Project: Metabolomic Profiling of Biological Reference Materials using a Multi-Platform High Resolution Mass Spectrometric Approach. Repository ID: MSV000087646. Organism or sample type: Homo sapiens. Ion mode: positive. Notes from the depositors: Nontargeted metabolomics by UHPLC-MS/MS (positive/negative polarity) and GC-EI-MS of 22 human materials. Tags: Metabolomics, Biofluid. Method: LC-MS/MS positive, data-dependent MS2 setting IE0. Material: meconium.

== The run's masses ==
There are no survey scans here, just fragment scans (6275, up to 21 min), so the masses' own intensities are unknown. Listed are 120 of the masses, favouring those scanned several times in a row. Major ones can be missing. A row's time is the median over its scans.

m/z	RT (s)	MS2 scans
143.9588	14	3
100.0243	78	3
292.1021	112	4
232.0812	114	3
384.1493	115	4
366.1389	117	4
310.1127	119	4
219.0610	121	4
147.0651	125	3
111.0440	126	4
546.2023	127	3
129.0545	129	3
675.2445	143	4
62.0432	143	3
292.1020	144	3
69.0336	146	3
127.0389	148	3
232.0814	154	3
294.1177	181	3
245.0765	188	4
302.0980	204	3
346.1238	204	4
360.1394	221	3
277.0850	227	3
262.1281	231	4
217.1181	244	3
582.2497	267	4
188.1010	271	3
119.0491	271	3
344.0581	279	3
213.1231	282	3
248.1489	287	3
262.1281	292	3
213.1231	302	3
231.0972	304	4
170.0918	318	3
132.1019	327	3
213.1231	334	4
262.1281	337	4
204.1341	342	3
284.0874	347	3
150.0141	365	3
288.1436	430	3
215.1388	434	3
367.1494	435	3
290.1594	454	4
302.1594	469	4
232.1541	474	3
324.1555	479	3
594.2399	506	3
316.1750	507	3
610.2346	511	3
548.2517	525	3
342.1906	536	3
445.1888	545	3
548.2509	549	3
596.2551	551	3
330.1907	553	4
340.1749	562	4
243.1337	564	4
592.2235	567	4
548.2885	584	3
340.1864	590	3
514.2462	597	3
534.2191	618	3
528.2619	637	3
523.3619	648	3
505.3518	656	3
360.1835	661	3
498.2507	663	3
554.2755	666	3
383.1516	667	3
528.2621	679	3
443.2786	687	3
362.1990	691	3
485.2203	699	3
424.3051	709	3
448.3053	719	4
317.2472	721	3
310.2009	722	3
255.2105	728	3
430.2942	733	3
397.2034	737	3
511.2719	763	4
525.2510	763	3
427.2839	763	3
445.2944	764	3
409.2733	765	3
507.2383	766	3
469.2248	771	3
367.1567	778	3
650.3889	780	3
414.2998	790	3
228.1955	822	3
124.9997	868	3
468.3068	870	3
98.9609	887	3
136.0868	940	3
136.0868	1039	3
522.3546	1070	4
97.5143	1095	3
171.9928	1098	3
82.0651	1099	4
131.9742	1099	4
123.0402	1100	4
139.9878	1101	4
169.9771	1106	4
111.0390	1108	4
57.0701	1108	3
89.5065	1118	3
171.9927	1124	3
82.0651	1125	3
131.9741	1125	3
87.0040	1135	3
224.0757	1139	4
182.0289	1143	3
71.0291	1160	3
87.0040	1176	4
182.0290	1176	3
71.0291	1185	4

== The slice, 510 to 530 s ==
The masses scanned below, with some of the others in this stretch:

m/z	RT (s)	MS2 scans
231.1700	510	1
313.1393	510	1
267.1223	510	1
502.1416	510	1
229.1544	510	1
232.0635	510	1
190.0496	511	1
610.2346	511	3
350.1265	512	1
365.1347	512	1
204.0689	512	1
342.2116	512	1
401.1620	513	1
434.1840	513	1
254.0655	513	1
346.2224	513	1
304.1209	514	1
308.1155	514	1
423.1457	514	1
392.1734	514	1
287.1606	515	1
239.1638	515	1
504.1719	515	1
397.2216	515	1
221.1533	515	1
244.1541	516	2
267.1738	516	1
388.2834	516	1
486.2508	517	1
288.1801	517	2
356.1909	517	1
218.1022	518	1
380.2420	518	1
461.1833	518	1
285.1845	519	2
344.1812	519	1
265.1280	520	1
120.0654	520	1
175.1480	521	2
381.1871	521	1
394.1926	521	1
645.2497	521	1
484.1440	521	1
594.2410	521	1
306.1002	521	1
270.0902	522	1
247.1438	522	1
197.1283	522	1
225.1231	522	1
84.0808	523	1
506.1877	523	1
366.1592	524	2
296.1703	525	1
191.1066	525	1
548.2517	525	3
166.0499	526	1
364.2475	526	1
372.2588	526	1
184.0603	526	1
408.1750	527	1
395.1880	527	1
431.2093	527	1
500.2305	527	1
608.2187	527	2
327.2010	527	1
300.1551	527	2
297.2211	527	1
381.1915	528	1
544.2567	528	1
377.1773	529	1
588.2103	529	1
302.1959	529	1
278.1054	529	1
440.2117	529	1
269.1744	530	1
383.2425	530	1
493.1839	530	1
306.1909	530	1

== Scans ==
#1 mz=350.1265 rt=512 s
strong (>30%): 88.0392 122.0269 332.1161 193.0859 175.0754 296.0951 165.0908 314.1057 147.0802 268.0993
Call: Ion formula C14H24NO7S+; adduct and structure open. Estimated probability 0.97. Class: Carboxylic acids and derivatives.
Annotated peaks: 332.1161 = C14H22NO6S+ (H2O lost); 314.1057 = C14H20NO5S+ (2 H2O lost); 296.0951 = C14H18NO4S+ (3 H2O lost); 268.0993 = C13H18NO3S+; 193.0859 = C11H13O3+; 175.0754 = C11H11O2+; 165.0908 = C10H13O2+; 147.0802 = C10H11O+; 122.0269 = C3H8NO2S+; 88.0392 = C3H6NO2+

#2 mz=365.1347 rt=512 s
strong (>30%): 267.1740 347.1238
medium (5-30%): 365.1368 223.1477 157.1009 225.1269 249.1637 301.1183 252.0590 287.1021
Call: Tentative formulas, best first: C20H26ClO2S+ 0.12. Neutral losses: H2O to 347.1238. Low-mass fragments fit 157.1009 C12H13+.

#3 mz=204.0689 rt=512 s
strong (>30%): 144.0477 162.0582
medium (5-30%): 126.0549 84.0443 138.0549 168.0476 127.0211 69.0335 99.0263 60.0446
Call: Ion formula C8H14NO3S+; adduct and structure open. Estimated probability 1.00.
Annotated peaks: 168.0476 = C8H10NOS+ (2 H2O lost); 162.0582 = C6H12NO2S+ (C2H2O lost); 144.0477 = C6H10NOS+ (C2H4O2 lost); 138.0549 = C7H8NO2+; 127.0211 = C6H7OS+ (C2H7NO2 lost); 126.0549 = C6H8NO2+ (C2H6OS lost); 99.0263 = C5H7S+; 84.0443 = C4H6NO+; 69.0335 = C4H5O+; 60.0446 = C2H6NO+

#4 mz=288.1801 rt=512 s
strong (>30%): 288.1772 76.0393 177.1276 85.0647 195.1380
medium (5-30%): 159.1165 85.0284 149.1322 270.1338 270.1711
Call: acylcarnitine; CAR 7:1;O; C14H25NO5; [M+H]+.
Annotated peaks: 288.1772 = C14H26NO5+ (precursor); 195.1380 = C12H19O2+ (C2H7NO3 lost); 177.1276 = C12H17O+; 159.1165 = C12H15+; 149.1322 = C11H17+; 85.0647 = C5H9O+; 85.0284 = C4H5O2+; 76.0393 = C2H6NO2+

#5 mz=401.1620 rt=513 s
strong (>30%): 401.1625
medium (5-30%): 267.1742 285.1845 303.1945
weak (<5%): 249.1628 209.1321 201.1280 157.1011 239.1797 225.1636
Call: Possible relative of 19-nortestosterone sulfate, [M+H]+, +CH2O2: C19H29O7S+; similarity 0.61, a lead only. Low-mass fragments fit 157.1011 C12H13+.

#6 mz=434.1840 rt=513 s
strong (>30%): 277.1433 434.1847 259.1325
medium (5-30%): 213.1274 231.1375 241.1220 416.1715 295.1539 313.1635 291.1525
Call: Tentative composition C19H32NO8S+. Estimated probability 0.57.
Annotated peaks: 434.1847 = C19H32NO8S+ (precursor); 313.1635 = C16H25O6+; 295.1539 = C16H23O5+; 277.1433 = C16H21O4+; 259.1325 = C16H19O3+; 241.1220 = C16H17O2+; 231.1375 = C15H19O2+; 213.1274 = C15H17O+

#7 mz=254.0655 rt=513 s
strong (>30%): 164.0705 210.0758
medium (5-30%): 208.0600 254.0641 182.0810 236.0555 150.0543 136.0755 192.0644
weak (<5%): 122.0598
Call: Ion C11H12NO6+, likely [M+H]+ of C11H11NO6; structure open. Estimated probability 0.71.
Candidates for C11H11NO6 [M+H]+, with the chance of each: 0.08 2-[bis(carboxymethyl)amino]benzoic acid, O=C(O)CN(CC(=O)O)c1ccccc1C(=O)O; 0.06 CCC1(O)C(=O)OCc2c1cc(C(=O)O)[nH]c2=O; 0.06 2-[2,3-bis(carboxymethyl)-4-pyridinyl]acetic acid, O=C(O)Cc1ccnc(CC(=O)O)c1CC(=O)O; 0.03 O=C(O)CC(Nc1ccccc1C(=O)O)C(=O)O (in silico); 0.77 something else
Annotated peaks: 254.0641 = C11H12NO6+ (precursor); 236.0555 = C11H10NO5+ (H2O lost); 210.0758 = C10H12NO4+ (CO2 lost); 208.0600 = C10H10NO4+ (CH2O2 lost); 182.0810 = C9H12NO3+ (C2O3 lost); 164.0705 = C9H10NO2+ (C2H2O4 lost); 150.0543 = C8H8NO2+; 136.0755 = C8H10NO+; 122.0598 = C7H8NO+

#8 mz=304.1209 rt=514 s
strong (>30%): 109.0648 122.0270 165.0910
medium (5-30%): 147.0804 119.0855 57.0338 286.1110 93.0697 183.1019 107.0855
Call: Ion formula C13H22NO5S+; adduct and structure open. Estimated probability 1.00.
Annotated peaks: 286.1110 = C13H20NO4S+ (H2O lost); 183.1019 = C10H15O3+; 165.0910 = C10H13O2+; 147.0804 = C10H11O+; 122.0270 = C3H8NO2S+; 119.0855 = C9H11+; 109.0648 = C7H9O+; 107.0855 = C8H11+; 93.0697 = C7H9+; 57.0338 = C3H5O+

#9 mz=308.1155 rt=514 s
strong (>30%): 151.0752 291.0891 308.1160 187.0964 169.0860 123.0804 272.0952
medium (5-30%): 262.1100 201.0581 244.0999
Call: Ion formula C12H22NO6S+; adduct and structure open. Estimated probability 1.00.
Annotated peaks: 308.1160 = C12H22NO6S+ (precursor); 291.0891 = C12H19O6S+ (NH3 lost); 272.0952 = C12H18NO4S+ (2 H2O lost); 262.1100 = C11H20NO4S+ (CH2O2 lost); 244.0999 = C11H18NO3S+ (CH2O2 + H2O lost); 201.0581 = C9H13O3S+; 187.0964 = C9H15O4+; 169.0860 = C9H13O3+; 151.0752 = C9H11O2+; 123.0804 = C8H11O+

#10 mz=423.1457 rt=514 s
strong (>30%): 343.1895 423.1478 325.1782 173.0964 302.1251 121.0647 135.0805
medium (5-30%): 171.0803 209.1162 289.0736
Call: Neutral losses: SO3 to 343.1895. Low-mass fragments fit 135.0805 C9H11O+, 121.0647 C8H9O+.

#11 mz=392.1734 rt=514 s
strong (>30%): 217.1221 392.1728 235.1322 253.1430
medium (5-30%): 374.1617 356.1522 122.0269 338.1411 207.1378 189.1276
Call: Tentative composition C17H30NO7S+. Estimated probability 0.89.
Annotated peaks: 392.1728 = C17H30NO7S+ (precursor); 374.1617 = C17H28NO6S+ (H2O lost); 356.1522 = C17H26NO5S+ (2 H2O lost); 338.1411 = C17H24NO4S+ (3 H2O lost); 253.1430 = C14H21O4+; 235.1322 = C14H19O3+; 217.1221 = C14H17O2+; 207.1378 = C13H19O2+; 189.1276 = C13H17O+; 122.0269 = C3H8NO2S+

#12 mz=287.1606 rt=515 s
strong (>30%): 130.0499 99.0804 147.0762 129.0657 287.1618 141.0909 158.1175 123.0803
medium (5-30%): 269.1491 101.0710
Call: Ion C13H23N2O5+, likely [M+H]+ of C13H22N2O5; structure open. Estimated probability 0.80. Class: Carboxylic acids and derivatives.
Annotated peaks: 287.1618 = C13H23N2O5+ (precursor); 269.1491 = C13H21N2O4+ (H2O lost); 158.1175 = C8H16NO2+; 147.0762 = C5H11N2O3+; 141.0909 = C8H13O2+; 130.0499 = C5H8NO3+; 129.0657 = C5H9N2O2+; 123.0803 = C8H11O+; 101.0710 = C4H9N2O+; 99.0804 = C6H11O+

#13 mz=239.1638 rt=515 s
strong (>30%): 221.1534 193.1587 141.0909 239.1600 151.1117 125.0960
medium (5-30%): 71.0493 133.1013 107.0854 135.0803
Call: Ion C14H23O3+, likely [M+H]+ of C14H22O3; structure open. Estimated probability 0.82.
Annotated peaks: 221.1534 = C14H21O2+ (H2O lost); 193.1587 = C13H21O+ (CH2O2 lost); 151.1117 = C10H15O+ (C4H8O2 lost); 141.0909 = C8H13O2+ (C6H10O lost); 135.0803 = C9H11O+; 133.1013 = C10H13+; 125.0960 = C8H13O+; 107.0854 = C8H11+; 71.0493 = C4H7O+

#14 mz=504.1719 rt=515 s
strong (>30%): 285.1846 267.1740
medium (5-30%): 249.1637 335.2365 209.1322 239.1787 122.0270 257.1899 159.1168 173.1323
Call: Low-mass fragments fit 173.1323 C13H17+, 159.1168 C12H15+.

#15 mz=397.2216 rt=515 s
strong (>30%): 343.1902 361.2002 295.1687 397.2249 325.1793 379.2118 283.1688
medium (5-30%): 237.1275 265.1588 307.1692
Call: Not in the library, but it fragments like 6-beta-Hydroxycortisol (CC12CCC(=O)C=C1C(O)CC1C2C(O)CC2(C)C1CCC2(O)C(=O)CO) offset by +18.0106 = +H2O. Ion formula C21H33O7+. Treat the relationship as a lead only.
Annotated peaks: 397.2249 = C21H33O7+ (precursor); 379.2118 = C21H31O6+ (H2O lost); 361.2002 = C21H29O5+ (2 H2O lost); 343.1902 = C21H27O4+ (3 H2O lost); 325.1793 = C21H25O3+; 307.1692 = C21H23O2+; 295.1687 = C20H23O2+; 283.1688 = C19H23O2+; 265.1588 = C19H21O+

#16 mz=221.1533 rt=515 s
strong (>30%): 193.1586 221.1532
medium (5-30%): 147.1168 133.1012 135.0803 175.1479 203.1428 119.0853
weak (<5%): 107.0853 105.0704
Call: Appears at about the same time as scan 13, and the two masses fit one molecule, C14H22O3, as [M+H]+ there and [M+H-H2O]+ here. That would make the ion C14H21O2+.
Annotated peaks: 221.1532 = C14H21O2+ (precursor); 203.1428 = C14H19O+ (H2O lost); 193.1586 = C13H21O+ (CO lost); 175.1479 = C13H19+ (CH2O2 lost); 147.1168 = C11H15+ (C3H6O2 lost); 135.0803 = C9H11O+ (C5H10O lost); 133.1012 = C10H13+ (C4H8O2 lost); 119.0853 = C9H11+

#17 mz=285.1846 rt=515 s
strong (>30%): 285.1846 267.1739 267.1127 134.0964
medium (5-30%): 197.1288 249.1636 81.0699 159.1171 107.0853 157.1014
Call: Neutral losses: H2O to 267.1739, 2 H2O to 249.1636. Low-mass fragments fit 159.1171 C12H15+, 157.1014 C12H13+, 134.0964 C9H12N+, 107.0853 C8H11+, 81.0699 C6H9+.

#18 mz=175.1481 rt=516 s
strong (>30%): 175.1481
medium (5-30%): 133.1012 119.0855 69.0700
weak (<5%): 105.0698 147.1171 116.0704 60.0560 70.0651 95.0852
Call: Neutral losses: C2H4 to 147.1171, C3H6 to 133.1012, C4H8 to 119.0855. Low-mass fragments fit 147.1171 C11H15+, 133.1012 C10H13+, 119.0855 C9H11+, 105.0698 C8H9+, 95.0852 C7H11+, 69.0700 C5H9+.

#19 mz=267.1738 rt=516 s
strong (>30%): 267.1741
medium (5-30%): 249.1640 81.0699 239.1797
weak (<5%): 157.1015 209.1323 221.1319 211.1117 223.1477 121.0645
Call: Ion formula C19H23O+; adduct and structure open. Estimated probability 0.99.
Annotated peaks: 267.1741 = C19H23O+ (precursor); 249.1640 = C19H21+ (H2O lost); 239.1797 = C18H23+ (CO lost); 223.1477 = C17H19+ (C2H4O lost); 221.1319 = C17H17+ (C2H6O lost); 211.1117 = C15H15O+ (C4H8 lost); 209.1323 = C16H17+ (C3H6O lost); 157.1015 = C12H13+; 121.0645 = C8H9O+; 81.0699 = C6H9+

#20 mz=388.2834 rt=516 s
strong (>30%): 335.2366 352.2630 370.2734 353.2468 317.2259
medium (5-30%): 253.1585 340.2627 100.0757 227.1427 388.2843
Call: Ion formula C24H38NO3+; adduct and structure open. Estimated probability 1.00. Class: Steroids and steroid derivatives.
Annotated peaks: 388.2843 = C24H38NO3+ (precursor); 370.2734 = C24H36NO2+ (H2O lost); 353.2468 = C24H33O2+ (H2O + NH3 lost); 352.2630 = C24H34NO+ (2 H2O lost); 340.2627 = C23H34NO+ (CH4O2 lost); 335.2366 = C24H31O+ (2 H2O + NH3 lost); 317.2259 = C24H29+; 227.1427 = C16H19O+; 100.0757 = C5H10NO+

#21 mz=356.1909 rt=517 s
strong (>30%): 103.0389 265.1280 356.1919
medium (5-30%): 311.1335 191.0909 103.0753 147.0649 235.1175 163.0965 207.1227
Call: [M+NH4]+ of C14H26O9; best candidate, uncertain: CCOC(=O)COCCOCCOCCOCCOCC(=O)O. Estimated probability 0.70. Class: Carboxylic acids and derivatives.
Candidates for C14H26O9 [M+NH4]+, with the chance of each: 0.70 CCOC(=O)COCCOCCOCCOCCOCC(=O)O; 0.30 something else
Annotated peaks: 356.1919 = C14H30NO9+ (precursor); 311.1335 = C12H23O9+ (C2H7N lost); 265.1280 = C11H21O7+ (C3H9NO2 lost); 235.1175 = C10H19O6+; 207.1227 = C9H19O5+; 191.0909 = C8H15O5+; 163.0965 = C7H15O4+; 147.0649 = C6H11O4+; 103.0753 = C5H11O2+; 103.0389 = C4H7O3+

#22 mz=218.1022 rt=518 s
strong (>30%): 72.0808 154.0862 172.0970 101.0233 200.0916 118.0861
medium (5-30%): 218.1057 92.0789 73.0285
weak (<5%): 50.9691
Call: Likely 2-(3-carboxypropanoylamino)-3-methylbutanoic acid, CC(C)C(NC(=O)CCC(=O)O)C(=O)O (C9H15NO5, [M+H]+). Estimated probability 0.72. Class: Carboxylic acids and derivatives.
Candidates for C9H15NO5 [M+H]+, with the chance of each: 0.72 2-(3-carboxypropanoylamino)-3-methylbutanoic acid, CC(C)C(NC(=O)CCC(=O)O)C(=O)O; 0.28 something else
Annotated peaks: 200.0916 = C9H14NO4+ (H2O lost); 172.0970 = C8H14NO3+ (CH2O2 lost); 154.0862 = C8H12NO2+ (CH2O2 + H2O lost); 118.0861 = C5H12NO2+ from *NC(C(=O)O)C(C)C; 101.0233 = C4H5O3+ from *C(=O)CCC(=O)O; 73.0285 = C3H5O2+; 72.0808 = C4H10N+ valine immonium

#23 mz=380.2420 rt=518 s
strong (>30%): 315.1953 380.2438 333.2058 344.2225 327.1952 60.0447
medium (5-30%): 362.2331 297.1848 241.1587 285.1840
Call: Ion formula C21H34NO5+; adduct and structure open. Estimated probability 1.00.
Annotated peaks: 380.2438 = C21H34NO5+ (precursor); 362.2331 = C21H32NO4+ (H2O lost); 344.2225 = C21H30NO3+ (2 H2O lost); 333.2058 = C20H29O4+ (CH5NO lost); 327.1952 = C21H27O3+ (2 H2O + NH3 lost); 315.1953 = C20H27O3+; 297.1848 = C20H25O2+; 285.1840 = C19H25O2+; 60.0447 = C2H6NO+

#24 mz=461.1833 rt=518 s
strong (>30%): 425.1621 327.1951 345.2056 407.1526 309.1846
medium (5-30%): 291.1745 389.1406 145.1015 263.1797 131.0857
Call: Tentative formulas, best first: C24H30ClN2O5+ 0.26. Neutral losses: 2 H2O to 425.1621, 3 H2O to 407.1526. Low-mass fragments fit 145.1015 C11H13+, 131.0857 C10H11+.

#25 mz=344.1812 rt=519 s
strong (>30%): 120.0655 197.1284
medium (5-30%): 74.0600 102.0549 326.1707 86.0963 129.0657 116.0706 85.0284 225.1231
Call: Ion formula C15H26N3O6+; adduct and structure open. Estimated probability 1.00.
Annotated peaks: 326.1707 = C15H24N3O5+ (H2O lost); 225.1231 = C11H17N2O3+; 197.1284 = C10H17N2O2+; 129.0657 = C5H9N2O2+; 120.0655 = C4H10NO3+; 116.0706 = C5H10NO2+; 102.0549 = C4H8NO2+; 86.0963 = C5H12N+; 85.0284 = C4H5O2+; 74.0600 = C3H8NO+

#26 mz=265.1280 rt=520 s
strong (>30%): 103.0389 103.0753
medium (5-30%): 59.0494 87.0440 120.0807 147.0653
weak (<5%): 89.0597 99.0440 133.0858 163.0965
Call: Tentative formulas, best first: C11H21O7+ 0.76. The first would be C11H20O7 as [M+H]+. If C11H21O7+: peaks explained: 147.0653 C6H11O4+, 103.0753 C5H11O2+, 103.0389 C4H7O3+, 99.0440 C5H7O2+, 89.0597 C4H9O2+, 87.0440 C4H7O2+, 59.0494 C3H7O+. Neutral losses: C6H10O5 to 103.0753.

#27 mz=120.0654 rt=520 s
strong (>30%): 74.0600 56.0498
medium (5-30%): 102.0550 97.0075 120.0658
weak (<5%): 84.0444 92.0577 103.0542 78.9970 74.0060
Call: Ion formula C4H10NO3+; adduct and structure open. Estimated probability 1.00. Class: Carboxylic acids and derivatives.
Annotated peaks: 120.0658 = C4H10NO3+ (precursor); 102.0550 = C4H8NO2+ (H2O lost); 84.0444 = C4H6NO+ (2 H2O lost); 74.0600 = C3H8NO+ (CH2O2 lost); 56.0498 = C3H6N+ (CH2O2 + H2O lost)

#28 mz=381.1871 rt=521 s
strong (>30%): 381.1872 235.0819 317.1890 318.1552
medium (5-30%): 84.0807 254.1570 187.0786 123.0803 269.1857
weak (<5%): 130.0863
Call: Tentative formulas, best first: C16H33N2O4S2+ 0.72. The first would be C16H32N2O4S2 as [M+H]+. If C16H33N2O4S2+: peaks explained: 318.1552 C15H28NO2S2+, 317.1890 C15H29N2O3S+, 269.1857 C14H25N2O3+, 254.1570 C14H24NOS+, 235.0819 C10H19O2S2+, 187.0786 C9H15O2S+, 130.0863 C6H12NO2+, 123.0803 C8H11O+, 84.0807 C5H10N+.

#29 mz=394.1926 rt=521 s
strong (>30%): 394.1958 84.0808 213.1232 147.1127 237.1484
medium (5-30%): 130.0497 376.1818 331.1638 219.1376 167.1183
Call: Neutral losses: H2O to 376.1818. Low-mass fragments fit 167.1183 C9H15N2O+, 147.1127 C6H15N2O2+, 130.0497 C5H8NO3+, 84.0808 C5H10N+.

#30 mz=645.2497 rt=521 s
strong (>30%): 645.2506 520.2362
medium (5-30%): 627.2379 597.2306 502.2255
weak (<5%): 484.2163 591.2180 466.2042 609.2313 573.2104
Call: Tentative formulas, best first: C29H45N2O10S2+ 0.11. Neutral losses: H2O to 627.2379.

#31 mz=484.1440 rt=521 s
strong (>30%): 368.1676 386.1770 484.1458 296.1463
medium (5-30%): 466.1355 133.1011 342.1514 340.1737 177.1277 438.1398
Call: Neutral losses: CH2O2 to 438.1398. Low-mass fragments fit 133.1011 C10H13+.

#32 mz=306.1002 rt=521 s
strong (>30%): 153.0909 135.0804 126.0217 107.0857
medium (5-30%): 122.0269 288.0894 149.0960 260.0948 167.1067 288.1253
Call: Ion C12H20NO6S+, likely [M+H]+ of C12H19NO6S; structure open. Estimated probability 0.82.
Annotated peaks: 288.0894 = C12H18NO5S+ (H2O lost); 260.0948 = C11H18NO4S+ (CH2O2 lost); 167.1067 = C10H15O2+; 153.0909 = C9H13O2+; 149.0960 = C10H13O+; 135.0804 = C9H11O+; 126.0217 = C2H8NO3S+; 122.0269 = C3H8NO2S+; 107.0857 = C8H11+

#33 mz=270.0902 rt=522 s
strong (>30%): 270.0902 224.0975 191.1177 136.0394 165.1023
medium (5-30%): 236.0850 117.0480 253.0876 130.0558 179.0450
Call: Tentative formulas, best first: C11H16N3O3S+ 0.70. The first would be C11H15N3O3S as [M+H]+. If C11H16N3O3S+: fragment formulas: 191.1177 C11H15N2O+, 179.0450 C8H7N2O3+, 165.1023 C9H13N2O+, 136.0394 C7H6NO2+, 117.0480 C4H9N2S+.

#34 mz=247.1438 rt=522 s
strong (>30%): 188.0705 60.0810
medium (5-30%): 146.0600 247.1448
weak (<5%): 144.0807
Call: Hypaphorine, C[N+](C)(C)C(Cc1c[nH]c2ccccc12)C(=O)O; C14H19N2O2, [M]+. No standard was run. Estimated probability 0.90. Class: Carboxylic acids and derivatives.
Candidates for C14H19N2O2 [M]+, with the chance of each: 0.90 Hypaphorine, C[N+](C)(C)C(Cc1c[nH]c2ccccc12)C(=O)O; 0.10 something else
Annotated peaks: 247.1448 = C14H19N2O2+ (precursor); 188.0705 = C11H10NO2+ from *C(Cc1c[nH]c2ccccc12)C(=O)O; 146.0600 = C9H8NO+; 60.0810 = C3H10N+ protonated trimethylamine

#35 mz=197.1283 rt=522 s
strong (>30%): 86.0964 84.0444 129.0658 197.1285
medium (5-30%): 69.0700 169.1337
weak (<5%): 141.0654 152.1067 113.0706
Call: Ion formula C10H17N2O2+; adduct and structure open. Estimated probability 0.93. Class: Carboxylic acids and derivatives.
Annotated peaks: 197.1285 = C10H17N2O2+ (precursor); 169.1337 = C9H17N2O+ (CO lost); 141.0654 = C6H9N2O2+ (C4H8 lost); 129.0658 = C5H9N2O2+ (C5H8 lost); 86.0964 = C5H12N+; 84.0444 = C4H6NO+; 69.0700 = C5H9+

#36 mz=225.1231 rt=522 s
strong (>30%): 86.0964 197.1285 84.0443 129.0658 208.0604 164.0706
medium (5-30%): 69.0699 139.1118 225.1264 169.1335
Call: Ion formula C11H17N2O3+; adduct and structure open. Estimated probability 1.00.
Annotated peaks: 197.1285 = C10H17N2O2+ (CO lost); 169.1335 = C9H17N2O+ (C2O2 lost); 164.0706 = C9H10NO2+ (C2H7NO lost); 139.1118 = C9H15O+ (C2H2N2O2 lost); 129.0658 = C5H9N2O2+ (C6H8O lost); 86.0964 = C5H12N+; 84.0443 = C4H6NO+; 69.0699 = C5H9+

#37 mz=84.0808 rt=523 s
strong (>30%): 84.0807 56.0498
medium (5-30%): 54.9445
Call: Ion C5H10N+, likely [M+H]+ of C5H9N; structure open. A better scan would help confirm this. Estimated probability 0.90.
Candidates for C5H9N [M+H]+, with the chance of each: 0.29 Pentanenitrile, CCCCC#N; 0.04 2-Methylbutyronitrile, CCC(C)C#N; 0.67 something else
Annotated peaks: 84.0807 = C5H10N+ (precursor); 56.0498 = C3H6N+ (C2H4 lost)

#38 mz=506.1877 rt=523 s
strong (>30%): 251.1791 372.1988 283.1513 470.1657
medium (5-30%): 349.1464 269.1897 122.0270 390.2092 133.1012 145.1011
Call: Neutral losses: 2 H2O to 470.1657. Low-mass fragments fit 145.1011 C11H13+, 133.1012 C10H13+.

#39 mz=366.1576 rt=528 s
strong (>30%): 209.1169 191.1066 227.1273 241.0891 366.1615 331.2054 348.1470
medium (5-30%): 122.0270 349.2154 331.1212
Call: Ion C15H28NO7S+, likely [M+H]+ of C15H27NO7S; structure open. Estimated probability 0.99. Class: Carboxylic acids and derivatives.
Annotated peaks: 366.1615 = C15H28NO7S+ (precursor); 348.1470 = C15H26NO6S+ (H2O lost); 331.1212 = C15H23O6S+ (H2O + NH3 lost); 241.0891 = C12H17O3S+; 227.1273 = C12H19O4+; 209.1169 = C12H17O3+; 191.1066 = C12H15O2+; 122.0270 = C3H8NO2S+

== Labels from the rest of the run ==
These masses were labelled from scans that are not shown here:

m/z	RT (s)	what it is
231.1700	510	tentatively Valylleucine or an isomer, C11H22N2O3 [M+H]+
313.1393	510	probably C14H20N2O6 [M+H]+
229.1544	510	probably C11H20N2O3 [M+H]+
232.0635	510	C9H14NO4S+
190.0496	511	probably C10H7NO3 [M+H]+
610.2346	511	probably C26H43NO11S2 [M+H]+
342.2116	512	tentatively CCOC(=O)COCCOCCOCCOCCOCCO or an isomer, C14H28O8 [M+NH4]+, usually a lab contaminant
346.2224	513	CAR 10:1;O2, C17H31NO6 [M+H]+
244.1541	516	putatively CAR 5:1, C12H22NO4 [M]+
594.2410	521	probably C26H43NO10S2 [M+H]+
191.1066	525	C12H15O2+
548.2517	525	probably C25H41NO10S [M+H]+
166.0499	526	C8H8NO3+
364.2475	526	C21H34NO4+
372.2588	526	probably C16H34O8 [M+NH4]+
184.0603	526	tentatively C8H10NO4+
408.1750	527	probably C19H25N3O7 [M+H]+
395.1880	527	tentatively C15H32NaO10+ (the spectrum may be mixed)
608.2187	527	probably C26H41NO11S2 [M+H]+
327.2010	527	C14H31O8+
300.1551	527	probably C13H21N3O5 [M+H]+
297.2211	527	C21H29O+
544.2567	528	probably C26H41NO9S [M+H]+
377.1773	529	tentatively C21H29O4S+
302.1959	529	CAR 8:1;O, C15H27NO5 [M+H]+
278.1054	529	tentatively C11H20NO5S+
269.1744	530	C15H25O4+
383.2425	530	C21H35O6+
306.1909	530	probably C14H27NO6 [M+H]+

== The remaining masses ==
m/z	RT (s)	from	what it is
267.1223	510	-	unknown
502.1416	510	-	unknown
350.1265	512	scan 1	C14H24NO7S+
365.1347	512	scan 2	unknown
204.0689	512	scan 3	C8H14NO3S+
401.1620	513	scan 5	unknown
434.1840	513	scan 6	tentatively C19H32NO8S+
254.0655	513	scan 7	probably C11H11NO6 [M+H]+
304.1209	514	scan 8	C13H22NO5S+
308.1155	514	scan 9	C12H22NO6S+
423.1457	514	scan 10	unknown
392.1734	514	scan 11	tentatively C17H30NO7S+
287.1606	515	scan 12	probably C13H22N2O5 [M+H]+
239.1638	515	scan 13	probably C14H22O3 [M+H]+
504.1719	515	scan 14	unknown
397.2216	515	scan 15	C21H33O7+
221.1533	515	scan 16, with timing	probably [M+H-H2O]+ of the molecule that gives 239.1638 (C14H22O3)
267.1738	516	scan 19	C19H23O+
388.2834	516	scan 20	C24H38NO3+
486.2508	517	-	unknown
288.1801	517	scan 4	CAR 7:1;O, C14H25NO5 [M+H]+
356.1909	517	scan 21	tentatively CCOC(=O)COCCOCCOCCOCCOCC(=O)O, C14H26O9 [M+NH4]+, usually a lab contaminant
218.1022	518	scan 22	likely 2-(3-carboxypropanoylamino)-3-methylbutanoic acid, C9H15NO5 [M+H]+
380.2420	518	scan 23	C21H34NO5+
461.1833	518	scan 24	unknown
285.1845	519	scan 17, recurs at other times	unknown (perhaps background, or a peak's tail)
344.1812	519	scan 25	C15H26N3O6+
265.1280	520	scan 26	unknown
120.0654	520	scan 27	C4H10NO3+
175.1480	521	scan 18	unknown
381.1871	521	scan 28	unknown
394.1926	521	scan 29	unknown
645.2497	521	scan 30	unknown
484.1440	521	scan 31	unknown
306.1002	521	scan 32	probably C12H19NO6S [M+H]+
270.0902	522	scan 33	unknown
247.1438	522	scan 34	Hypaphorine, C14H19N2O2 [M]+
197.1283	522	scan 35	C10H17N2O2+
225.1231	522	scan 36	C11H17N2O3+
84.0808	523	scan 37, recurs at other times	probably C5H9N [M+H]+ (perhaps background, or a peak's tail)
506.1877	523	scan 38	unknown
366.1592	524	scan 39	probably C15H27NO7S [M+H]+
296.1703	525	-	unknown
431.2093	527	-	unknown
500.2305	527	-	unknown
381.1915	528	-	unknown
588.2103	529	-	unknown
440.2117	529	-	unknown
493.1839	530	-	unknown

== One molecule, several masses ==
- At 515 s, 2 masses probably come from one molecule, C14H22O3: 239.1638 [M+H]+ and 221.1533 [M+H-H2O]+.